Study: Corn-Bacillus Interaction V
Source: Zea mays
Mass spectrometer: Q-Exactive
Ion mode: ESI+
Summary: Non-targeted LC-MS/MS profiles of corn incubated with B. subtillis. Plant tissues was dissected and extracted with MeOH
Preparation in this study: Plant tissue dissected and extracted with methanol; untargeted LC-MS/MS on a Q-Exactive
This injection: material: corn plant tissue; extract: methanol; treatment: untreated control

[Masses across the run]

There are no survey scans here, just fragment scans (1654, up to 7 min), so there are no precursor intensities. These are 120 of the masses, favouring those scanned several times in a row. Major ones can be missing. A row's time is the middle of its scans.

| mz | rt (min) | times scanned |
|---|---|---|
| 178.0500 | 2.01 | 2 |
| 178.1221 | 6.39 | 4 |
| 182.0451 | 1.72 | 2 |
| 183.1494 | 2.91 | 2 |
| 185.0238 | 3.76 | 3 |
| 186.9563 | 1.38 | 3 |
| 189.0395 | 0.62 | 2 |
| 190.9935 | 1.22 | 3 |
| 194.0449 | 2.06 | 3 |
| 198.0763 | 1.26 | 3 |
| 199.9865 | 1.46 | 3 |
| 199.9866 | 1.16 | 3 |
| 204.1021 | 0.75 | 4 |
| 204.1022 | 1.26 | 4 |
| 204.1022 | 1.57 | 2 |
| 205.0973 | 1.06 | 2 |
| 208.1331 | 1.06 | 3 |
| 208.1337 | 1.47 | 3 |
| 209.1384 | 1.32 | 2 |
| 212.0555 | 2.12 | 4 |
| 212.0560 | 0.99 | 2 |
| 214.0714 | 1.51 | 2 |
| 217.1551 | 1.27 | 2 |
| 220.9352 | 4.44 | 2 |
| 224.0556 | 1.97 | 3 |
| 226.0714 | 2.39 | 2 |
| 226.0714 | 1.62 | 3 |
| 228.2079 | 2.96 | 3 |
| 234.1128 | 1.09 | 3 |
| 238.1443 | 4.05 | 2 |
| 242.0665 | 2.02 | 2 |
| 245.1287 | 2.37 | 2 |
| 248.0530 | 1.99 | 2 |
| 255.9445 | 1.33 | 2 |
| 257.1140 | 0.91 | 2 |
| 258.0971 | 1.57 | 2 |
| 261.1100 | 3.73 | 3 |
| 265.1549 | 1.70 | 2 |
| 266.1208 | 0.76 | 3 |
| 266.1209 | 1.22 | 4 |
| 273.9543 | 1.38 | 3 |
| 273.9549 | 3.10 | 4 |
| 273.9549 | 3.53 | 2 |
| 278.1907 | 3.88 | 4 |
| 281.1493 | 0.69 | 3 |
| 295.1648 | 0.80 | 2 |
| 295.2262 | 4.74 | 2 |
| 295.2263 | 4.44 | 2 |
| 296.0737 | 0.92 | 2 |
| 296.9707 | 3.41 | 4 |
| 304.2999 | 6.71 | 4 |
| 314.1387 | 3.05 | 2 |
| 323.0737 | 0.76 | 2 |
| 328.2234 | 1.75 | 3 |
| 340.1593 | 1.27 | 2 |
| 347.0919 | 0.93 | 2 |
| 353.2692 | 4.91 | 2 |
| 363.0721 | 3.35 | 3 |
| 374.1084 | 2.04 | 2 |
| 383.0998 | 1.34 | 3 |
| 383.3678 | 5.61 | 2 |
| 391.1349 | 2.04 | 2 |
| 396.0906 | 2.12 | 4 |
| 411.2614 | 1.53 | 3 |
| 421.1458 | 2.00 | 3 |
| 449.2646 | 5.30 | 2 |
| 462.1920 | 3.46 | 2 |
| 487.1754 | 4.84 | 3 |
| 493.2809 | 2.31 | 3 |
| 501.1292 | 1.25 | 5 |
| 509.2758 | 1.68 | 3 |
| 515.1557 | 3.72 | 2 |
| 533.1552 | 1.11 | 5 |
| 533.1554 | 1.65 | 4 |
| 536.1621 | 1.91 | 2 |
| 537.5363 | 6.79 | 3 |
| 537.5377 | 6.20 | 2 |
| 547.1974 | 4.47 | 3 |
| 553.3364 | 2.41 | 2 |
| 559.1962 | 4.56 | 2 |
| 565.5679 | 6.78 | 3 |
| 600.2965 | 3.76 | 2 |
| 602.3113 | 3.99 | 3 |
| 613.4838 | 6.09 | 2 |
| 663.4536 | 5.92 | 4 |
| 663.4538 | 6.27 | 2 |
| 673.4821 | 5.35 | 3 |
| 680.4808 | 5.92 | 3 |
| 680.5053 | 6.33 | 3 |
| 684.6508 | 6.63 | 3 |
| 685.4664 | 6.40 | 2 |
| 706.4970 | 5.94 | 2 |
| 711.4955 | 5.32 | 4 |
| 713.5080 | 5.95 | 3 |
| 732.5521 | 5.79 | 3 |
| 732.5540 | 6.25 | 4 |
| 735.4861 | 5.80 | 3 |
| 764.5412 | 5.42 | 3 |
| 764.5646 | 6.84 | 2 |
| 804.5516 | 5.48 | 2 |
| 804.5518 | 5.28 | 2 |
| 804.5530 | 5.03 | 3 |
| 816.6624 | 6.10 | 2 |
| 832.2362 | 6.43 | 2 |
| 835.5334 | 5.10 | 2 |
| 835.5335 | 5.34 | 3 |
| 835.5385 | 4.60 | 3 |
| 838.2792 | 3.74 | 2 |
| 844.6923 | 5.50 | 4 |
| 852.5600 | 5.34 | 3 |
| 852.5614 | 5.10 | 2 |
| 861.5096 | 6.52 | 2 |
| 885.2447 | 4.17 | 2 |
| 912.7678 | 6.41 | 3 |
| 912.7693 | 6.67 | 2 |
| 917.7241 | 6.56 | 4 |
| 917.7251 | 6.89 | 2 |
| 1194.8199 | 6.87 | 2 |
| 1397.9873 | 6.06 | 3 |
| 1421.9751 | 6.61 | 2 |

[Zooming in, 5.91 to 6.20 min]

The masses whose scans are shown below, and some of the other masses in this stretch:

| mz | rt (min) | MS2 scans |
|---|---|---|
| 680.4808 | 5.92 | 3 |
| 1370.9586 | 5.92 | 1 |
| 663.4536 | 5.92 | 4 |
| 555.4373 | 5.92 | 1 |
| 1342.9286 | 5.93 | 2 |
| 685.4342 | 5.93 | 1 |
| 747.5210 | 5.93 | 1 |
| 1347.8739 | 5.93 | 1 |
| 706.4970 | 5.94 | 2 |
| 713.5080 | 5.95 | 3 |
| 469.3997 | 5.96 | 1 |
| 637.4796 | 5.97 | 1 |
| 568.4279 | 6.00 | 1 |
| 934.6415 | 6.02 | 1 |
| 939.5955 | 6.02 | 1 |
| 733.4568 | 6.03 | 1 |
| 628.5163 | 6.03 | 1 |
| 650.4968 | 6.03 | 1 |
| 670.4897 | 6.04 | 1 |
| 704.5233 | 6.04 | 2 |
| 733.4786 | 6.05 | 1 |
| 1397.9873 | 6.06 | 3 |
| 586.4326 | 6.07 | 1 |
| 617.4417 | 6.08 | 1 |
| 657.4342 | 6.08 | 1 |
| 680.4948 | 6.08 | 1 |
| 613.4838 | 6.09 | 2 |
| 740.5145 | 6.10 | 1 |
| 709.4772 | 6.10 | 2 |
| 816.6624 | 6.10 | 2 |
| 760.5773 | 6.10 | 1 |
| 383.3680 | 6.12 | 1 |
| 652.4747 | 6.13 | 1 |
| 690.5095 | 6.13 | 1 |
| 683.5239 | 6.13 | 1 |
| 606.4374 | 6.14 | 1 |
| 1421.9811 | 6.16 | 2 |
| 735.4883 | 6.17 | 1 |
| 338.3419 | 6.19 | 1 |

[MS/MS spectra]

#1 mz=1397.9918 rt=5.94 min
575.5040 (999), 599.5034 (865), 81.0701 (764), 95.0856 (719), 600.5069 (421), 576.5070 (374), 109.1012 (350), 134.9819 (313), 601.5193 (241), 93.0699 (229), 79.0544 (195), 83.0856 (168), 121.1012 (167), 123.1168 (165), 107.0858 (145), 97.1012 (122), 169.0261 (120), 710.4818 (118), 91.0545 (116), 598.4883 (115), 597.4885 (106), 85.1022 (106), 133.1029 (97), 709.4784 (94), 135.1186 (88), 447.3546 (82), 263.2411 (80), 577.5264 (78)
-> Small ions: 123.1168 C9H15+, 121.1012 C9H13+, 109.1012 C8H13+, 107.0858 C8H11+, 97.1012 C7H13+, 95.0856 C7H11+, 93.0699 C7H9+, 91.0545 C7H7+, 83.0856 C6H11+, 81.0701 C6H9+, 79.0544 C6H7+.

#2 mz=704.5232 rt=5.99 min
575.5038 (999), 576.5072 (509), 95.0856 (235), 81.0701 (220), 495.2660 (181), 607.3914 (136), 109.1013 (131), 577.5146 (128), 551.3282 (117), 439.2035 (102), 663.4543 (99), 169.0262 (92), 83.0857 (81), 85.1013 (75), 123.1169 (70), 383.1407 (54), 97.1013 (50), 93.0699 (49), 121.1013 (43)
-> Ion C38H75NO8P+, likely [M+NH4]+ of C38H71O8P; structure open.
Peak formulas, by exact mass:
  575.5038: C37H67O4+
  169.0262: C4H10O5P+
  123.1169: C9H15+
  121.1013: C9H13+
  109.1013: C8H13+
  97.1013: C7H13+
  95.0856: C7H11+
  93.0699: C7H9+
  85.1013: C6H13+
  83.0857: C6H11+
  81.0701: C6H9+

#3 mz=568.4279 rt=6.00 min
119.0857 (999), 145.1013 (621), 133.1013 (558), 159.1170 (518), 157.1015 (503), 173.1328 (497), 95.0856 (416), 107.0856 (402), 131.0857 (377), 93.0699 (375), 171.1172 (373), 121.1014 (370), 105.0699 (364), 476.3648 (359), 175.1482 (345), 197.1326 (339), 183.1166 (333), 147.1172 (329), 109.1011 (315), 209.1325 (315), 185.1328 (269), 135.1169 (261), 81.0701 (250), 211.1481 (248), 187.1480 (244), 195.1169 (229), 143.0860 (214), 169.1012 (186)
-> Formula candidates: C36H59NO2P+, score 0.15. Small ions: 173.1328 C13H17+, 171.1172 C13H15+, 169.1012 C13H13+, 159.1170 C12H15+, 157.1015 C12H13+, 147.1172 C11H15+, 145.1013 C11H13+, 143.0860 C11H11+, 135.1169 C10H15+, 133.1013 C10H13+, 131.0857 C10H11+, 121.1014 C9H13+, 119.0857 C9H11+, 109.1011 C8H13+, 107.0856 C8H11+, 105.0699 C8H9+, 95.0856 C7H11+, 93.0699 C7H9+, 81.0701 C6H9+.

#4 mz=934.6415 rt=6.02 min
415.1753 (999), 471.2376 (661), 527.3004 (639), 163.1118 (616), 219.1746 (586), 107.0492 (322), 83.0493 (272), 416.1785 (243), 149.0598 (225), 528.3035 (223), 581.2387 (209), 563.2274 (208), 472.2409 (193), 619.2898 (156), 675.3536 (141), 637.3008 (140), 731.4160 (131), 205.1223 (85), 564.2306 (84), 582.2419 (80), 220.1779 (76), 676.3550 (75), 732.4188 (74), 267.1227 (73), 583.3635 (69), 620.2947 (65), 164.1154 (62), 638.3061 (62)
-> Likely CC(C)(C)c1cc(CCC(=O)OCC(CO)(COC(=O)CCc2cc(C(C)(C)C)c(O)c(C(C)(C)C)c2)COC(=O)CCc2cc(C(C)(C)C)c(O)c(C(C)(C)C)c2)cc(C(C)(C)C)c1O (C56H84O10, [M+NH4]+).
Structure candidates for C56H84O10 [M+NH4]+, most likely first:
  CC(C)(C)c1cc(CCC(=O)OCC(CO)(COC(=O)CCc2cc(C(C)(C)C)c(O)c(C(C)(C)C)c2)COC(=O)CCc2cc(C(C)(C)C)c(O)c(C(C)(C)C)c2)cc(C(C)(C)C)c1O, p=0.75
  none of these, p=0.25
Peak formulas, by exact mass:
  637.3008: C36H45O10+
  583.3635: C35H51O7+
  581.2387: C32H37O10+
  527.3004: C31H43O7+
  471.2376: C27H35O7+
  415.1753: C23H27O7+
  267.1227: C14H19O5+
  219.1746: C15H23O+ (piece *Cc1cc(C(C)(C)C)c(O)c(C(C)(C)C)c1)
  205.1223: C13H17O2+
  163.1118: C11H15O+
  149.0598: C9H9O2+
  107.0492: C7H7O+ hydroxybenzyl
  83.0493: C5H7O+

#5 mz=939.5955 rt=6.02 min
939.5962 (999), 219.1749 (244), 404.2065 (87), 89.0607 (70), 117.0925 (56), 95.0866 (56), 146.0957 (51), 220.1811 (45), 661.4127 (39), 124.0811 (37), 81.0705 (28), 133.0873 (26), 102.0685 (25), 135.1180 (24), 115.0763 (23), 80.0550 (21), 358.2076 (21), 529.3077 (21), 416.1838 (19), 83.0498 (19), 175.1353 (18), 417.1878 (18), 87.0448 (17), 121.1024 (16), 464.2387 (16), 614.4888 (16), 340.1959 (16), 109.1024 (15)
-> Elutes with scan 4, and the two masses fit one molecule, C56H84O10, as [M+NH4]+ there and [M+Na]+ here. [M+Na]+ of C56H84O10; best candidate, uncertain: CC(C)(C)c1cc(CCC(=O)OCC(CO)(COC(=O)CCc2cc(C(C)(C)C)c(O)c(C(C)(C)C)c2)COC(=O)CCc2cc(C(C)(C)C)c(O)c(C(C)(C)C)c2)cc(C(C)(C)C)c1O. This scan alone may not settle the call.
Structure candidates for C56H84O10 [M+Na]+, most likely first:
  CC(C)(C)c1cc(CCC(=O)OCC(CO)(COC(=O)CCc2cc(C(C)(C)C)c(O)c(C(C)(C)C)c2)COC(=O)CCc2cc(C(C)(C)C)c(O)c(C(C)(C)C)c2)cc(C(C)(C)C)c1O, p=0.62
  none of these, p=0.38
Peak formulas, by exact mass:
  939.5962: C56H84NaO10+ precursor
  661.4127: C41H57O7+
  529.3077: C36H42NaO2+
  417.1878: C21H30NaO7+
  219.1749: C15H23O+
  115.0763: C6H11O2+
  95.0866: C7H11+
  87.0448: C4H7O2+
  83.0498: C5H7O+
  81.0705: C6H9+

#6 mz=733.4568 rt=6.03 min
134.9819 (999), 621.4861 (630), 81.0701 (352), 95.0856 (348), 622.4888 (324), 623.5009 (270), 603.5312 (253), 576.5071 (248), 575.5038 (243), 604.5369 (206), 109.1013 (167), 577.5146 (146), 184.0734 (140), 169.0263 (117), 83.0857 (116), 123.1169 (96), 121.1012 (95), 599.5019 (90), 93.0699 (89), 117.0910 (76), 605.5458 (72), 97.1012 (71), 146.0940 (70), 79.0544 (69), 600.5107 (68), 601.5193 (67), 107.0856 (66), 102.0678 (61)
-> Small ions: 123.1169 C9H15+, 121.1012 C9H13+, 117.0910 C6H13O2+, 109.1013 C8H13+, 107.0856 C8H11+, 97.1012 C7H13+, 95.0856 C7H11+, 93.0699 C7H9+, 83.0857 C6H11+, 81.0701 C6H9+, 79.0544 C6H7+.

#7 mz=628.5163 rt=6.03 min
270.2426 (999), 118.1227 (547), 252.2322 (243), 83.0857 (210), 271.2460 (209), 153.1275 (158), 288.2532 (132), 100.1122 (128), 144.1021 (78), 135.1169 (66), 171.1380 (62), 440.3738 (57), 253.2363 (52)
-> Ion C36H70NO7+, likely [M+H]+ of C36H69NO7; structure open.
Structure candidates for C36H69NO7 [M+H]+, most likely first:
  CCCCCCCC(O)CC(=O)OC(CCCCCCC)CC(=O)OC(CCCCCCC)CC(=O)NC(CO)CC(C)C (in silico), p=0.16
  none of these, p=0.84
Peak formulas, by exact mass:
  440.3738: C26H50NO4+
  288.2532: C16H34NO3+
  270.2426: C16H32NO2+
  252.2322: C16H30NO+
  171.1380: C10H19O2+
  153.1275: C10H17O+
  144.1021: C7H14NO2+
  135.1169: C10H15+
  118.1227: C6H16NO+
  100.1122: C6H14N+
  83.0857: C6H11+

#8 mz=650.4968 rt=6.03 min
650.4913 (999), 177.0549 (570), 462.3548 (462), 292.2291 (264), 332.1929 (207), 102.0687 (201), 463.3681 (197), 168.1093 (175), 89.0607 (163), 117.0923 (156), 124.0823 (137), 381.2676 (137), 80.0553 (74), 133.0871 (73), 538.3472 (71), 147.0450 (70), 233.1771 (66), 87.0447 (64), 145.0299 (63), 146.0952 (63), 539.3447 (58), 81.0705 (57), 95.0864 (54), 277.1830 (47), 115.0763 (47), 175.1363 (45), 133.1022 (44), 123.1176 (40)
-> Elutes with scan 7, and together they fit one molecule, C36H69NO7, as [M+H]+ there and [M+Na]+ here. Without that clue: Small ions: 123.1176 C9H15+, 87.0447 C4H7O2+, 81.0705 C6H9+.

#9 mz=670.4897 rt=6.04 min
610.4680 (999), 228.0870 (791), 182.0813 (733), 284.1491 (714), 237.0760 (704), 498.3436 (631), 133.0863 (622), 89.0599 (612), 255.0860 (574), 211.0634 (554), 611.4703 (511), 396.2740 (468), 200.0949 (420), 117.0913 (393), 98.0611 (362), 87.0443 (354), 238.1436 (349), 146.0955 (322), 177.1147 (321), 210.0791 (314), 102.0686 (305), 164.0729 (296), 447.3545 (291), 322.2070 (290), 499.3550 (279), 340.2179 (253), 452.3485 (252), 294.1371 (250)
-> Tentative composition C37H68NO9+. This ion alone may not settle the call.
Peak formulas, by exact mass:
  610.4680: C35H64NO7+ (loss of C2H4O2)
  498.3436: C27H48NO7+
  452.3485: C27H48O5+•
  396.2740: C22H38NO5+
  340.2179: C26H28+•
  284.1491: C14H22NO5+
  255.0860: C12H15O6+
  238.1436: C13H20NO3+
  237.0760: C12H13O5+
  228.0870: C10H14NO5+
  211.0634: C13H9NO2+•
  182.0813: C9H12NO3+
  146.0955: C10H12N+
  117.0913: C6H13O2+
  98.0611: C5H8NO+
  87.0443: C4H7O2+

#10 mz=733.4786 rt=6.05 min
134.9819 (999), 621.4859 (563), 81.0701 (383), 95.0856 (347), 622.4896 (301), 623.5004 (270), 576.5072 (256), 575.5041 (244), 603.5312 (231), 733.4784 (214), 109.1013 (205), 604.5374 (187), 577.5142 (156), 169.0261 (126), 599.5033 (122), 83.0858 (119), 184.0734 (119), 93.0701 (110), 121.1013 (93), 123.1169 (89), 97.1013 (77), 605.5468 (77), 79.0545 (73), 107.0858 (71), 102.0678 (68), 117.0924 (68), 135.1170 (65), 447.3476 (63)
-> Tentatively CCCCCC=CCC=CCCCCCCCC(=O)OCC(COP(=O)(O)OC)OC(=O)CCCCCCCC=CCC=CCCCCC or a related isomer (C40H71O8P, [M+Na]+). This scan alone may not settle the call.
Peak formulas, by exact mass:
  733.4784: C40H71NaO8P+ precursor
  623.5004: C39H68NaO4+
  447.3476: C28H47O4+
  135.1170: C10H15+
  134.9819: CH5NaO4P+
  123.1169: C9H15+
  121.1013: C9H13+
  109.1013: C8H13+
  107.0858: C8H11+
  97.1013: C7H13+
  95.0856: C7H11+
  93.0701: C7H9+
  83.0858: C6H11+
  81.0701: C6H9+
  79.0545: C6H7+

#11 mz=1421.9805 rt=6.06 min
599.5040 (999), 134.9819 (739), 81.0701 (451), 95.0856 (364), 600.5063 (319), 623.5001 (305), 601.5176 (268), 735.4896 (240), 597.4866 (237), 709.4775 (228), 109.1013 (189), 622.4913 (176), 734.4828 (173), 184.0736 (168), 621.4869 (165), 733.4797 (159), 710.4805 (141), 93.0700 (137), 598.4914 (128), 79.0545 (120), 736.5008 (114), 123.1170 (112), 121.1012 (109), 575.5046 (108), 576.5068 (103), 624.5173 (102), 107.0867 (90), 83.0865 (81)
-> Tentative composition C80H143O16P2+. This ion alone may not settle the call. Much of the strong signal is not assigned to this ion.

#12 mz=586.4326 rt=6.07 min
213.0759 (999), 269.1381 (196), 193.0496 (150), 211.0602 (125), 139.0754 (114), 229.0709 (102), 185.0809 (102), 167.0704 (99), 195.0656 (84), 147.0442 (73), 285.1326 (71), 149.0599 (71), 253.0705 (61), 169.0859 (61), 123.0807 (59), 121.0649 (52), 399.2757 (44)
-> Tentative composition C32H60NO8+.
Peak formulas, by exact mass:
  399.2757: C22H39O6+
  285.1326: C14H21O6+
  269.1381: C14H21O5+
  253.0705: C12H13O6+
  229.0709: C10H13O6+
  213.0759: C10H13O5+
  211.0602: C10H11O5+
  195.0656: C10H11O4+
  193.0496: C10H9O4+
  185.0809: C9H13O4+
  169.0859: C9H13O3+
  167.0704: C9H11O3+
  149.0599: C9H9O2+
  147.0442: C9H7O2+
  139.0754: C8H11O2+
  123.0807: C8H11O+
  121.0649: C8H9O+

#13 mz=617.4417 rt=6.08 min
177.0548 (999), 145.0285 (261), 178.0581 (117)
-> Tentatively COc1cc(C=CC(=O)OCC2COC(=O)CCCCCCCCCCCCCCCCCCCCCCCO2)ccc1O or a related isomer (C37H60O7, [M+H]+).
Structure candidates, most likely first:
  COc1cc(C=CC(=O)OCC2COC(=O)CCCCCCCCCCCCCCCCCCCCCCCO2)ccc1O as [M+H]+, p=0.32
  COc1cc(C=CC(=O)OCCCCCCCCCCCCCCCCCCCCCCCC(=O)OCC(O)CO)ccc1O as [M+H-H2O]+, p=0.09
  none of these, p=0.59
Peak formulas, by exact mass:
  177.0548: C10H9O3+
  145.0285: C9H5O2+

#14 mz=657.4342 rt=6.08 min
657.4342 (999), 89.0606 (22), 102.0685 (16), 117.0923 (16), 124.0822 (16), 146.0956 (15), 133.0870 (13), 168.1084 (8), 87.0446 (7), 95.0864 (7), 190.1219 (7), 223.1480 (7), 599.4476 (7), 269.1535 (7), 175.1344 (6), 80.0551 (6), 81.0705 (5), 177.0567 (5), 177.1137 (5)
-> Tentative composition C37H62NaO8+. This ion alone may not settle the call.

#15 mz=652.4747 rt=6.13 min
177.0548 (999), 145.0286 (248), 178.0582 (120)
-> Tentatively COc1cc(C=CC(=O)OCCCCCCCCCCCCCCCCCCCCCCCC(=O)OCC(O)CO)ccc1O or a related isomer (C37H62O8, [M+NH4]+).
Peak formulas, by exact mass:
  177.0548: C10H9O3+
  145.0286: C9H5O2+

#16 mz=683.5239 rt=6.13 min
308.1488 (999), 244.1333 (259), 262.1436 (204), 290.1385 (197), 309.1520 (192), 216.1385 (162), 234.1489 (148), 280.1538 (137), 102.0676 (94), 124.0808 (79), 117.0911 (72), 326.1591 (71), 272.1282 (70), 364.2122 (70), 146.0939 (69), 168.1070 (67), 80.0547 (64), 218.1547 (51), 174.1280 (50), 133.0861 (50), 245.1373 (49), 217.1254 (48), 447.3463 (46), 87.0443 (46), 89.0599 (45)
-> Tentative composition C38H71N2O8+.
Peak formulas, by exact mass:
  447.3463: C28H47O4+
  364.2122: C20H30NO5+
  326.1591: C16H24NO6+
  308.1488: C16H22NO5+
  290.1385: C16H20NO4+
  280.1538: C15H22NO4+
  272.1282: C16H18NO3+
  262.1436: C15H20NO3+
  244.1333: C15H18NO2+
  234.1489: C14H20NO2+
  218.1547: C14H20NO+
  216.1385: C14H18NO+
  174.1280: C12H16N+
  117.0911: C6H13O2+
  87.0443: C4H7O2+

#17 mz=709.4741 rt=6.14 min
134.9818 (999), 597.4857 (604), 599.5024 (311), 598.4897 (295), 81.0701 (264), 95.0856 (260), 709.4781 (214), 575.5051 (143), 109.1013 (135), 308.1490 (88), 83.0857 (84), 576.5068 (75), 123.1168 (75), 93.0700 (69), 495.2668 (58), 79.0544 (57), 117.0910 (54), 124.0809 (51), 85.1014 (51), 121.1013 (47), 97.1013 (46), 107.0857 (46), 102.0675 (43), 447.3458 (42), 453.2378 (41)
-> Ion C38H71NaO8P+, likely [M+Na]+ of C38H71O8P; structure open.
Peak formulas, by exact mass:
  709.4781: C38H71NaO8P+ precursor
  599.5024: C37H68NaO4+
  575.5051: C37H67O4+
  453.2378: C22H39NaO6P+
  134.9818: CH5NaO4P+
  123.1168: C9H15+
  121.1013: C9H13+
  117.0910: C6H13O2+
  109.1013: C8H13+
  107.0857: C8H11+
  97.1013: C7H13+
  95.0856: C7H11+
  93.0700: C7H9+
  85.1014: C6H13+
  83.0857: C6H11+
  81.0701: C6H9+
  79.0544: C6H7+

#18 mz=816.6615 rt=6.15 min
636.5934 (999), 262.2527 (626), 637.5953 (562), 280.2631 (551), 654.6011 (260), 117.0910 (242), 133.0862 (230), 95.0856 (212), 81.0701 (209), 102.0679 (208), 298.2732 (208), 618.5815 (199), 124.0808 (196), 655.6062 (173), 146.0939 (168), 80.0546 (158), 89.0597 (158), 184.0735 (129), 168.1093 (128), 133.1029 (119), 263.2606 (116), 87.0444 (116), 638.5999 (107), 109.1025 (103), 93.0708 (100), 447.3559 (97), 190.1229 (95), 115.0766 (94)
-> Small ions: 133.0862 C6H13O3+, 117.0910 C6H13O2+, 95.0856 C7H11+, 89.0597 C4H9O2+, 87.0444 C4H7O2+, 81.0701 C6H9+. Often a marker: 133.0862 (polyethylene glycol unit), 89.0597 (polyethylene glycol unit); isomers are possible.

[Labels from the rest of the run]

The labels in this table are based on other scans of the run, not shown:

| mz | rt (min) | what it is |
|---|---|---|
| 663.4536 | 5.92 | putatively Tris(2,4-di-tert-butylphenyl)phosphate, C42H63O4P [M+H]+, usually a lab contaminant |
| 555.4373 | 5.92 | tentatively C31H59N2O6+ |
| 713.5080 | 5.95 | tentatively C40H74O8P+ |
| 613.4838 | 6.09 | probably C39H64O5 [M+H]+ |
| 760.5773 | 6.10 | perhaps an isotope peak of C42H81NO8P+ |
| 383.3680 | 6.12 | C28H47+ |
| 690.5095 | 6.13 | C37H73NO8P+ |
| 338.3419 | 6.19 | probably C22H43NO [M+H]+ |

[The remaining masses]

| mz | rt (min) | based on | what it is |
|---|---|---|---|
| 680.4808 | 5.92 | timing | probably [M+NH4]+ of the molecule that gives 663.4536 (putatively Tris(2,4-di-tert-butylphenyl)phosphate), usually a lab contaminant |
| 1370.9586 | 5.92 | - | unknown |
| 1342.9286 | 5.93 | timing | probably [2M+NH4]+ of the molecule that gives 663.4536 (putatively Tris(2,4-di-tert-butylphenyl)phosphate), usually a lab contaminant |
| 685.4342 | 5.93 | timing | probably [M+Na]+ of the molecule that gives 663.4536 (putatively Tris(2,4-di-tert-butylphenyl)phosphate), usually a lab contaminant |
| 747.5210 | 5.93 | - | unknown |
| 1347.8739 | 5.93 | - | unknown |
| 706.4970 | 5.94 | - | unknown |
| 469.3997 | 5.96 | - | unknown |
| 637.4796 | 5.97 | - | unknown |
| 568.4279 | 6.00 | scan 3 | unknown |
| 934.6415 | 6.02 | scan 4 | likely CC(C)(C)c1cc(CCC(=O)OCC(CO)(COC(=O)CCc2cc(C(C)(C)C)c(O)c(C(C)(C)C)c2)COC(=O)CCc2cc(C(C)(C)C)c(O)c(C(C)(C)C)c2)cc(C(C)(C)C)c1O, C56H84O10 [M+NH4]+, usually a lab contaminant |
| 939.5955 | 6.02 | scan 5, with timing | probably [M+Na]+ of the molecule that gives 934.6415 (C56H84O10), usually a lab contaminant |
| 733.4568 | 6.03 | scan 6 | unknown |
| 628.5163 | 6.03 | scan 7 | probably C36H69NO7 [M+H]+ |
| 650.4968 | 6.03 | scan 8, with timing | probably [M+Na]+ of the molecule that gives 628.5163 (C36H69NO7) |
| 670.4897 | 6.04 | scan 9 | tentatively C37H68NO9+ |
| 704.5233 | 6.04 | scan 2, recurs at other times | probably C38H71O8P [M+NH4]+ (perhaps background, or a peak's tail) |
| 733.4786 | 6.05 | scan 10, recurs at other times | tentatively CCCCCC=CCC=CCCCCCCCC(=O)OCC(COP(=O)(O)OC)OC(=O)CCCCCCCC=CCC=CCCCCC or an isomer, C40H71O8P [M+Na]+ (perhaps background, or a peak's tail) |
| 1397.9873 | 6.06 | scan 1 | unknown |
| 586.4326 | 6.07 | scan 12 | tentatively C32H60NO8+ |
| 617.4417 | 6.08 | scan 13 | tentatively COc1cc(C=CC(=O)OCC2COC(=O)CCCCCCCCCCCCCCCCCCCCCCCO2)ccc1O or an isomer, C37H60O7 [M+H]+ |
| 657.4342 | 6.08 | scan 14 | tentatively C37H62NaO8+ |
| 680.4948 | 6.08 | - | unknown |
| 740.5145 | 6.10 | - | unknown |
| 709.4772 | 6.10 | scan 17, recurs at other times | probably C38H71O8P [M+Na]+ (perhaps background, or a peak's tail) |
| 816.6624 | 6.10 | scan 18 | unknown |
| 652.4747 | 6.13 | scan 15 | tentatively COc1cc(C=CC(=O)OCCCCCCCCCCCCCCCCCCCCCCCC(=O)OCC(O)CO)ccc1O or an isomer, C37H62O8 [M+NH4]+ |
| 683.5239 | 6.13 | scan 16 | tentatively C38H71N2O8+ |
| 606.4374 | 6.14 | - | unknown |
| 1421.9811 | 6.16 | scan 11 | tentatively C80H143O16P2+ (the spectrum may be mixed) |
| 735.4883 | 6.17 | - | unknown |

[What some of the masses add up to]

- At 5.92 min, 4 masses probably come from one molecule, putatively Tris(2,4-di-tert-butylphenyl)phosphate (C42H63O4P), usually a lab contaminant: 663.4536 [M+H]+, 685.4342 [M+Na]+, 680.4808 [M+NH4]+ and 1342.9286 [2M+NH4]+.
- At 6.02 min, 2 masses probably come from one molecule, likely CC(C)(C)c1cc(CCC(=O)OCC(CO)(COC(=O)CCc2cc(C(C)(C)C)c(O)c(C(C)(C)C)c2)COC(=O)CCc2cc(C(C)(C)C)c(O)c(C(C)(C)C)c2)cc(C(C)(C)C)c1O (C56H84O10), usually a lab contaminant: 934.6415 [M+NH4]+ and 939.5955 [M+Na]+.
- At 6.03 min, 2 masses probably come from one molecule, C36H69NO7: 628.5163 [M+H]+ and 650.4968 [M+Na]+.